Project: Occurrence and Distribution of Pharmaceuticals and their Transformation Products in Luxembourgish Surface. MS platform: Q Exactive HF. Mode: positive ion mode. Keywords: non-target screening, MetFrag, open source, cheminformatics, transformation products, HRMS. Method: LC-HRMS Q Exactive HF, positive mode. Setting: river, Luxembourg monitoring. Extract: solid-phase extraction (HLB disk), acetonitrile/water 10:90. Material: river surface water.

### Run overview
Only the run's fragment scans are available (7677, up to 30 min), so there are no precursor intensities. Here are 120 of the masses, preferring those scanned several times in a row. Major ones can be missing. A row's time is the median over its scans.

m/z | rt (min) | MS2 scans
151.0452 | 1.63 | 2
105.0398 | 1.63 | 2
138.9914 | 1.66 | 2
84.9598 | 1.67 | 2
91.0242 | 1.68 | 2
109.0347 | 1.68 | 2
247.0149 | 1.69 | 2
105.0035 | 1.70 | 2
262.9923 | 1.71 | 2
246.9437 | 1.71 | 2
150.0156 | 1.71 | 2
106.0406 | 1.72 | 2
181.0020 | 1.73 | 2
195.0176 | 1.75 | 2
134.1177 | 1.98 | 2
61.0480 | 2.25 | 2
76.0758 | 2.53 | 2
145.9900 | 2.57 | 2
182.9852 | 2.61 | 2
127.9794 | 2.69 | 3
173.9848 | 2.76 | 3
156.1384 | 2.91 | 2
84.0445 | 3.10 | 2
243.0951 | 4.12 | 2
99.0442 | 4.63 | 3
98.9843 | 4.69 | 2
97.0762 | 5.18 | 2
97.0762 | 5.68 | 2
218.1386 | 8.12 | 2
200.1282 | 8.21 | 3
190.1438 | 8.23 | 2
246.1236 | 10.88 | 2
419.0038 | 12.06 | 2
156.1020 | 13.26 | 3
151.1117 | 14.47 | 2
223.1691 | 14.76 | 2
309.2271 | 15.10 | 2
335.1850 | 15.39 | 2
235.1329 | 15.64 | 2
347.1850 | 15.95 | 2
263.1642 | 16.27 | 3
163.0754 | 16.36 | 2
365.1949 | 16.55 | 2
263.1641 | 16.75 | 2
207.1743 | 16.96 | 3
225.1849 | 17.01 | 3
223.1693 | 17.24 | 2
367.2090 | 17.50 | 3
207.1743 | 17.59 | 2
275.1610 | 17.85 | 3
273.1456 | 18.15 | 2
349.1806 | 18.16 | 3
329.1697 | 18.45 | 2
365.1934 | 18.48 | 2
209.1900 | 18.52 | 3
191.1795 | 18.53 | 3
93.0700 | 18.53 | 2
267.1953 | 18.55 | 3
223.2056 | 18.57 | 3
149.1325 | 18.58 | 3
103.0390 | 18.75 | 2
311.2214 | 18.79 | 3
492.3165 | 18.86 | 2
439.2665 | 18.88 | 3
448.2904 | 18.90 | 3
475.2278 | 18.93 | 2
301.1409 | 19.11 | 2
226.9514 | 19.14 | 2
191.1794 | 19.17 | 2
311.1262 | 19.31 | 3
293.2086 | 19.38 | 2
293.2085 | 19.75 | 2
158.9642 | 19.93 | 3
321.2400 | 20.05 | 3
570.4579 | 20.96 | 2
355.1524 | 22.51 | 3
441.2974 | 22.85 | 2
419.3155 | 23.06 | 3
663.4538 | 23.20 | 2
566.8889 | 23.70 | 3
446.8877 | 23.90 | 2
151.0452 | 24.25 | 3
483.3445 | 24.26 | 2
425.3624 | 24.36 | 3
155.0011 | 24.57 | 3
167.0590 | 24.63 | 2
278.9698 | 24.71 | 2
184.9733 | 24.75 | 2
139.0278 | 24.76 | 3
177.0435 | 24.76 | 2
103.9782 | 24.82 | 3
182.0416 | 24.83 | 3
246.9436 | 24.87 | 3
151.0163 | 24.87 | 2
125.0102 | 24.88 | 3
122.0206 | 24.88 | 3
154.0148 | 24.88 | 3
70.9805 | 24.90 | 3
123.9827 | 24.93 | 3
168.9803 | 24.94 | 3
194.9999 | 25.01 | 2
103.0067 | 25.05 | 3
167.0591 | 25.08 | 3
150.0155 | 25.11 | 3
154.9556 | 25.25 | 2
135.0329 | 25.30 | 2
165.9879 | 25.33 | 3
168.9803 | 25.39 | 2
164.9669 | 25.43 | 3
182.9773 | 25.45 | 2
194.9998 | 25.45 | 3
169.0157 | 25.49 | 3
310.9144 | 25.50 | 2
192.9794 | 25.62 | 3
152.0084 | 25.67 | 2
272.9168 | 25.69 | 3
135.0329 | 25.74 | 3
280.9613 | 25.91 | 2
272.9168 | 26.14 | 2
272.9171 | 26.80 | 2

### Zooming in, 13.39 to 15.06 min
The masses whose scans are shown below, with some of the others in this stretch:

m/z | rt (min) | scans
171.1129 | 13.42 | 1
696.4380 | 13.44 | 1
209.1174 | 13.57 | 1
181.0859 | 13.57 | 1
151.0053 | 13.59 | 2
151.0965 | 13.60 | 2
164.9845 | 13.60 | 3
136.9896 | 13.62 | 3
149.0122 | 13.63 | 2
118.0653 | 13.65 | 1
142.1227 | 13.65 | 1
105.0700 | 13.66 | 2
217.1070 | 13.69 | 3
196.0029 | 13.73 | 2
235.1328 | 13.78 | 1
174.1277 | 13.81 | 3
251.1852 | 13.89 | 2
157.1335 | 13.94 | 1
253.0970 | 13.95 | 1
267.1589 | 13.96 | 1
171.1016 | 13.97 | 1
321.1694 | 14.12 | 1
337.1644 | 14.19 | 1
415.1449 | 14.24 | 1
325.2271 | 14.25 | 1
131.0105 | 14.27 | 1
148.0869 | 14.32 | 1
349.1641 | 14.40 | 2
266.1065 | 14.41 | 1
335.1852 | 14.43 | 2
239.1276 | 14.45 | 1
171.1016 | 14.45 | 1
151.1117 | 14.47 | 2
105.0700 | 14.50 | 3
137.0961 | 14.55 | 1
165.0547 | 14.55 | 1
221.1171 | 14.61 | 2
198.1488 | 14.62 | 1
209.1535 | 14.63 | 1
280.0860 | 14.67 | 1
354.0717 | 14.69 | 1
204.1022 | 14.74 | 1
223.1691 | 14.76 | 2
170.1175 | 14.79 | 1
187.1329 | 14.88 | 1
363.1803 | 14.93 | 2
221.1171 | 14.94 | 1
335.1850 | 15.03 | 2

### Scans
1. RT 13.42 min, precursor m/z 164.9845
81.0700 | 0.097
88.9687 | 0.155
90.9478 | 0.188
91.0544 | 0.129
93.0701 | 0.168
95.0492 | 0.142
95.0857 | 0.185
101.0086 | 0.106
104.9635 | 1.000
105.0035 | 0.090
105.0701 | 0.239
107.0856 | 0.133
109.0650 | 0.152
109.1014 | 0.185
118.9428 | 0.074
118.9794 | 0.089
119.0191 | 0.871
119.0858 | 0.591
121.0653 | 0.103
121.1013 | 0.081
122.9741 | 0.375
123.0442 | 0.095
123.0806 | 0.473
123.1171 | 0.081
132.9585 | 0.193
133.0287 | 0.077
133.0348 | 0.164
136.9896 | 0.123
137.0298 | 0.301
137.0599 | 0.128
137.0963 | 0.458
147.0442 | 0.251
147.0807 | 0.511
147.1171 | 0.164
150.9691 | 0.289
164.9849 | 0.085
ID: Reads as iron adduct ion (FeC3H9O4+). A better scan would help confirm this. Estimated probability 0.95.

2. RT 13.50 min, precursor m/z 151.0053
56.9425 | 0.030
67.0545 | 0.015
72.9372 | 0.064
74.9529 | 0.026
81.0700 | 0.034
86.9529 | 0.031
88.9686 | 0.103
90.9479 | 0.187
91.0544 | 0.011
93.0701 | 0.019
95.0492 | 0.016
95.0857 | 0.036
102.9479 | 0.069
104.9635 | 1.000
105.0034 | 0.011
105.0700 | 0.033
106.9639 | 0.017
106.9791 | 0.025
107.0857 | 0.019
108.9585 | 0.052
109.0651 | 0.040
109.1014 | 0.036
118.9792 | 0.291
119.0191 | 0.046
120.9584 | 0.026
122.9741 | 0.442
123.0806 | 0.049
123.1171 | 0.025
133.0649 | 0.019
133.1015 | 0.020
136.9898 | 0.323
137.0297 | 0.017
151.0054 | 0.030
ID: Reads as inorganic or metal-containing ion. Estimated probability 0.80.

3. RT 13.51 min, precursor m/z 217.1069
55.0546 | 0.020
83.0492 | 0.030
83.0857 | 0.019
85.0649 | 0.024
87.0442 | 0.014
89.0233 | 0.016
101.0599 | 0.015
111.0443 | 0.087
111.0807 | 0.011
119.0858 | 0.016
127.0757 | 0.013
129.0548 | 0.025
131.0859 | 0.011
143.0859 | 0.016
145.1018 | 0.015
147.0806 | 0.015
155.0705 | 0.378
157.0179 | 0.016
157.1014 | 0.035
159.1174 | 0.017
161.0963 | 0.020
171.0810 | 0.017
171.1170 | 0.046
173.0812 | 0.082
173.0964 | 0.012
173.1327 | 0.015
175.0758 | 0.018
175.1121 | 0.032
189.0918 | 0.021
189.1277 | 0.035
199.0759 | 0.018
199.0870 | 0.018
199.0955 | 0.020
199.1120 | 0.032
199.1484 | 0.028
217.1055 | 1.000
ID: Formula candidates: C10H17O5+ 0.79. The first would be C10H16O5 as [M+H]+. Under C10H17O5+: assigned product ions: 155.0705 C8H11O3+, 111.0443 C6H7O2+. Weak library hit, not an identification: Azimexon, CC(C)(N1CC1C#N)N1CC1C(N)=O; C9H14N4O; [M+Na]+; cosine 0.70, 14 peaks.

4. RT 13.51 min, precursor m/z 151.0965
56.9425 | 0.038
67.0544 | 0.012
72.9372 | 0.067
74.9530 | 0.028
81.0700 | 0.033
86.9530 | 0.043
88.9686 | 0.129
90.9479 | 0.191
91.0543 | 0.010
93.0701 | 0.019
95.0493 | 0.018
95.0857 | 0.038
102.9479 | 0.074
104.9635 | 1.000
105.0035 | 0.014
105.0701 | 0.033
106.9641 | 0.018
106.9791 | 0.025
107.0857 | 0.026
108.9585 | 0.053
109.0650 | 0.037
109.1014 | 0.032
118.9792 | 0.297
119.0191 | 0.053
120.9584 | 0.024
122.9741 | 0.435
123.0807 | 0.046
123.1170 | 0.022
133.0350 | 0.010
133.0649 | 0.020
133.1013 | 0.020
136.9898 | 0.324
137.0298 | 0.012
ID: Likely formula C6H14O4 ([M+H]+, ion C6H15O4+). Much of the strong signal is not assigned to this ion.

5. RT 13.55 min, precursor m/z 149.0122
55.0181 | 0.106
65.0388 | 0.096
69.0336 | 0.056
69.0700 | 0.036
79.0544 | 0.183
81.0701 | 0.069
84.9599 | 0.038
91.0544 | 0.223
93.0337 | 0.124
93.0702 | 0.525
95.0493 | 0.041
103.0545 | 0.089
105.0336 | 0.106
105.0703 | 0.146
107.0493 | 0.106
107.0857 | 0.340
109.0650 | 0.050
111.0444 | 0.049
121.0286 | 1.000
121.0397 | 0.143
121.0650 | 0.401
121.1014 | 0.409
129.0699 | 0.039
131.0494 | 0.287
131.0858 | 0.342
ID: Fragments with one fitting formula: 69.0336 C4H5O+, 55.0181 C3H3O+. No confident formula. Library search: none.

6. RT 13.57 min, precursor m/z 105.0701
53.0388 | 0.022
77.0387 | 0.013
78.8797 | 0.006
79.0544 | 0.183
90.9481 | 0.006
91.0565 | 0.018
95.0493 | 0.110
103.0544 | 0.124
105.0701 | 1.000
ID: The ion is C8H9+.

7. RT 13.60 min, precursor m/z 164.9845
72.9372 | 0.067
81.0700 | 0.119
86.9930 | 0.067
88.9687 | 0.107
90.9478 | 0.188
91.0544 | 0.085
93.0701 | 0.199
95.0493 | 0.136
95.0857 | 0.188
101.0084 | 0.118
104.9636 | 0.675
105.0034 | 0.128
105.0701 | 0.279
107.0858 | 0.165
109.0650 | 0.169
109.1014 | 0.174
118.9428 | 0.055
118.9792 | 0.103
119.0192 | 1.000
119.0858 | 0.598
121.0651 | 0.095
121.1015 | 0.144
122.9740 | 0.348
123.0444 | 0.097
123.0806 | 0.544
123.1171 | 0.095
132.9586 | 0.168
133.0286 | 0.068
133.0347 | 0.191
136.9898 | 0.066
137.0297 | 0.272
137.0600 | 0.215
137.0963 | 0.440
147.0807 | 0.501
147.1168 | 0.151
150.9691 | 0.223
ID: Reads as iron adduct ion (FeC3H9O4+). A better scan would help confirm this. Estimated probability 0.95.

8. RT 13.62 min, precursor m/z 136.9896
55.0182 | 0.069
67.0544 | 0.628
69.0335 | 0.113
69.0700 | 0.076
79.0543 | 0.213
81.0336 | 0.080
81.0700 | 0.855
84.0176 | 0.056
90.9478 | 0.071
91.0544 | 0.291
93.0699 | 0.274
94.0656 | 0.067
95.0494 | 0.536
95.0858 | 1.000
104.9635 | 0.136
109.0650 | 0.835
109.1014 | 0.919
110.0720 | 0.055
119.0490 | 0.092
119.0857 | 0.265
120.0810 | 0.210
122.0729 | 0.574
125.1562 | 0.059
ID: Reads as iron adduct ion (FeC2H9O3+). A better scan would help confirm this. Estimated probability 0.95.

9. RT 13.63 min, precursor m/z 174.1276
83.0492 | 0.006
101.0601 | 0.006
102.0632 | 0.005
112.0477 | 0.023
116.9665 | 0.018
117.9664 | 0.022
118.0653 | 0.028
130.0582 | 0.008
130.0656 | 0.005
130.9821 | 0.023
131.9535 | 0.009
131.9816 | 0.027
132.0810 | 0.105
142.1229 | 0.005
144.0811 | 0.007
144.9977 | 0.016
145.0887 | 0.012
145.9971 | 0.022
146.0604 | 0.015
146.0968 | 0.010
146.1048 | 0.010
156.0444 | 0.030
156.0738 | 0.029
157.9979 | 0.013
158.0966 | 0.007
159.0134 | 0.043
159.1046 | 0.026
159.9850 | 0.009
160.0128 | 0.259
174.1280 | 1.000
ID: Neutral losses: C3H6 to 132.0810, C4H8 to 118.0653. The ion is C12H16N+. A better scan would help confirm this.

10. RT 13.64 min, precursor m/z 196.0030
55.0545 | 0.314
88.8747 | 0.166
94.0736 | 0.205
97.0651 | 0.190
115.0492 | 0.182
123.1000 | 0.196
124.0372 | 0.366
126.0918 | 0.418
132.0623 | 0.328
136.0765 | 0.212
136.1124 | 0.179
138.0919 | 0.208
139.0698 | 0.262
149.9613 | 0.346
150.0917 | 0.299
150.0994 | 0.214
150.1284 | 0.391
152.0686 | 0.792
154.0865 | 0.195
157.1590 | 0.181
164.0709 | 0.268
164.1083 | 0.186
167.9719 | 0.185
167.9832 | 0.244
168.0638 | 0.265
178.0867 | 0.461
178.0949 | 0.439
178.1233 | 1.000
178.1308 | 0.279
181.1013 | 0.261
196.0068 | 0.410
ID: Reads as iron adduct ion (FeC4H12O5+). A better scan would help confirm this. Estimated probability 0.95.

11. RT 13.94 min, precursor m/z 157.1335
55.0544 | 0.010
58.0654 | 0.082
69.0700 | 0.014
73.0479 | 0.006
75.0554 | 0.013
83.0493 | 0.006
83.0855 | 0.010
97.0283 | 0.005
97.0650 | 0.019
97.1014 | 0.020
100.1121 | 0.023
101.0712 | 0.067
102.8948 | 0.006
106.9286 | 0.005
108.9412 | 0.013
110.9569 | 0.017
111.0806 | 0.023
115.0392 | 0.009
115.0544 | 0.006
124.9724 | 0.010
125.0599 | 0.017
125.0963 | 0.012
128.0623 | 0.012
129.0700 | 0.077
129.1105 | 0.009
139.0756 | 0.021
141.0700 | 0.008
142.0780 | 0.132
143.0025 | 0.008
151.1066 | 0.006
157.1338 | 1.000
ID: Neutral losses: C4H8 to 101.0712. Tentative composition C8H17N2O+.

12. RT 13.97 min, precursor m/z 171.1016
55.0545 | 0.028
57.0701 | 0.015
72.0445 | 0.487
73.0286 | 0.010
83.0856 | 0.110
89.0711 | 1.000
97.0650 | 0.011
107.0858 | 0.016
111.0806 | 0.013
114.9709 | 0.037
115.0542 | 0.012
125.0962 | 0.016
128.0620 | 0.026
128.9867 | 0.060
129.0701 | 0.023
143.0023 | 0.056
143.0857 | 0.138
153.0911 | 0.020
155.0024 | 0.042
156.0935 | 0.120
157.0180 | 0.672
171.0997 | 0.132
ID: Tentative composition C9H15O3+. Another ion of the same compound would help confirm this.

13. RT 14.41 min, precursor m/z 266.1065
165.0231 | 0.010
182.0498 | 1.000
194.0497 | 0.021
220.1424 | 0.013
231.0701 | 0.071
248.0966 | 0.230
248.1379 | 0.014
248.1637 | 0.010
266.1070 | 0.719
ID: Neutral losses: H2O to 248.0966. Fragments: 248.0966 C11H14N5S+, 182.0498 C6H8N5S+. [M+H]+ of C11H15N5OS, probably CSc1nc(NCC=C(C)CO)c2[nH]cnc2n1. Estimated probability 0.80.
Chance of each structure for C11H15N5OS [M+H]+: CSc1nc(NCC=C(C)CO)c2[nH]cnc2n1 80%; not listed 20%

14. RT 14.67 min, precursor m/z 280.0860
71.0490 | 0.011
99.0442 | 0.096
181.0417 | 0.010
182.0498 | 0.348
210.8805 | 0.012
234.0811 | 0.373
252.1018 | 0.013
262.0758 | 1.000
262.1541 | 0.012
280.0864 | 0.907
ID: Assigned product ions: 262.0758 C11H12N5OS+, 234.0811 C10H12N5S+, 182.0498 C6H8N5S+. Likely formula C11H13N5O2S ([M+H]+, ion C11H14N5O2S+). Estimated probability 0.99.
Chance of each structure for C11H13N5O2S [M+H]+: CSc1nc(NCC=C(C)C(=O)O)c2[nH]cnc2n1 (in silico) 22%; not listed 78%

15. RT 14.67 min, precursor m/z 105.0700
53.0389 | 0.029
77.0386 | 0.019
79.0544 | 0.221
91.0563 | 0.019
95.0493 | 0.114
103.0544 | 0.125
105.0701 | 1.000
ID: The ion is C8H9+. Estimated probability 1.00.

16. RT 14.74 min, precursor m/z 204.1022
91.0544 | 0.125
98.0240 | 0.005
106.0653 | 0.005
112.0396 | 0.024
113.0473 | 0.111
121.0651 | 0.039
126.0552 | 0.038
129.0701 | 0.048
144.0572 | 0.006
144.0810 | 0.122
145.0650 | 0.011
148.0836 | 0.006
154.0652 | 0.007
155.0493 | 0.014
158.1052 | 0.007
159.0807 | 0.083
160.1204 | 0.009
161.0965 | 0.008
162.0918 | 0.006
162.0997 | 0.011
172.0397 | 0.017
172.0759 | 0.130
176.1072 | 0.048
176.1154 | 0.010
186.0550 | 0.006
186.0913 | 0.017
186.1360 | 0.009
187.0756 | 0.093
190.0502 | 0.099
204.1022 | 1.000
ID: The ion is C12H14NO2+. Estimated probability 1.00.

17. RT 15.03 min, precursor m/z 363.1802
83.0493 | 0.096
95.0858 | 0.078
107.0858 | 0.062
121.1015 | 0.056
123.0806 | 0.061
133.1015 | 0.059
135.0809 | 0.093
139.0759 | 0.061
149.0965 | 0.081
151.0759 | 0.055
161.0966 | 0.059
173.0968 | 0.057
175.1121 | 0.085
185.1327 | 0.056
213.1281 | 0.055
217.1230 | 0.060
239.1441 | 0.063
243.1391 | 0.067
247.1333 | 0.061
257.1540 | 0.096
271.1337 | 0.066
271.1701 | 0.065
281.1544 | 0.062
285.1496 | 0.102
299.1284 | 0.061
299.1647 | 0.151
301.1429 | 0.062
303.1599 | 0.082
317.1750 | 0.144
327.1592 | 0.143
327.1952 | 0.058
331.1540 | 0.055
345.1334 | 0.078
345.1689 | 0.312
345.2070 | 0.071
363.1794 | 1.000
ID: Assigned product ions: 345.1689 C20H25O5+, 317.1750 C19H25O4+, 299.1647 C19H23O3+. Likely formula C20H26O6 ([M+H]+, ion C20H27O6+). Estimated probability 0.84.

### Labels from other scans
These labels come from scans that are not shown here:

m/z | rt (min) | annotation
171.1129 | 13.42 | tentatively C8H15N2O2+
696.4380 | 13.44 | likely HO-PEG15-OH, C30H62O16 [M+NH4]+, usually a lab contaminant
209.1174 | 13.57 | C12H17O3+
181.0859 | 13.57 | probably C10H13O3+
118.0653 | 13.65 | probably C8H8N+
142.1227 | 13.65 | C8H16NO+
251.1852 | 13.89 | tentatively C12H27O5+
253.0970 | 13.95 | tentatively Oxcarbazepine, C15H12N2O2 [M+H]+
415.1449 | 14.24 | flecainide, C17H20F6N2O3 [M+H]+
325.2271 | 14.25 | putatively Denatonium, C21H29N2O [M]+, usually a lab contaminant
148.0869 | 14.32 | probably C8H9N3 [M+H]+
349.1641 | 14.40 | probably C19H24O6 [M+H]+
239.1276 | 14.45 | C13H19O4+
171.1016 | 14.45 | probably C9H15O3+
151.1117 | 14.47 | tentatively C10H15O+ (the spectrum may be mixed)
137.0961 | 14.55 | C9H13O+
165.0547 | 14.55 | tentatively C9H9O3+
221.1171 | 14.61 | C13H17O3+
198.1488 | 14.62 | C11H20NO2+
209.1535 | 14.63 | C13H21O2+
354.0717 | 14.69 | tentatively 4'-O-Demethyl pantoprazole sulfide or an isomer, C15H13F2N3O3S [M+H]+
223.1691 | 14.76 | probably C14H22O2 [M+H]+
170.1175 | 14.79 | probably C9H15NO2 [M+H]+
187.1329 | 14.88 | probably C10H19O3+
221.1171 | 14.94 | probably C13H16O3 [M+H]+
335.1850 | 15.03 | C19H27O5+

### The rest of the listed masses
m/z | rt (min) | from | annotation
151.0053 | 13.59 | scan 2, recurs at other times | probably an inorganic or metal-containing ion (perhaps background, or a peak's tail)
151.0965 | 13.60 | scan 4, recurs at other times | probably C6H14O4 [M+H]+ (the spectrum may be mixed) (perhaps background, or a peak's tail)
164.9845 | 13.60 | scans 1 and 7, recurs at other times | probably an iron adduct ion (perhaps background, or a peak's tail)
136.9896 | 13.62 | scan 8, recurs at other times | probably an iron adduct ion (perhaps background, or a peak's tail)
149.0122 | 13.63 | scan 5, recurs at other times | unlabelled (perhaps background, or a peak's tail)
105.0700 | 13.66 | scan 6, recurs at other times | probably C8H9+ (perhaps background, or a peak's tail)
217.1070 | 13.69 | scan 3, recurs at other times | unlabelled (perhaps background, or a peak's tail)
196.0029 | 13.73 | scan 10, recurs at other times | probably an iron adduct ion (perhaps background, or a peak's tail)
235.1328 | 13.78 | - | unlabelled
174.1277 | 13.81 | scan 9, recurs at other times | probably C12H16N+ (perhaps background, or a peak's tail)
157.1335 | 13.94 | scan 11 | tentatively C8H17N2O+
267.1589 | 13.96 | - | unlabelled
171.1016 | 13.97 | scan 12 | tentatively C9H15O3+
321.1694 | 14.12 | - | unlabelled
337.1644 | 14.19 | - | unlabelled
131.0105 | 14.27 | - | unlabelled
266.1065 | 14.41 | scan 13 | likely CSc1nc(NCC=C(C)CO)c2[nH]cnc2n1, C11H15N5OS [M+H]+
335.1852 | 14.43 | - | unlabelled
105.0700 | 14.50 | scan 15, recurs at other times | C8H9+ (perhaps background, or a peak's tail)
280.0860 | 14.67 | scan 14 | probably C11H13N5O2S [M+H]+
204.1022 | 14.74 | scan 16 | C12H14NO2+
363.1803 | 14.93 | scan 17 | probably C20H26O6 [M+H]+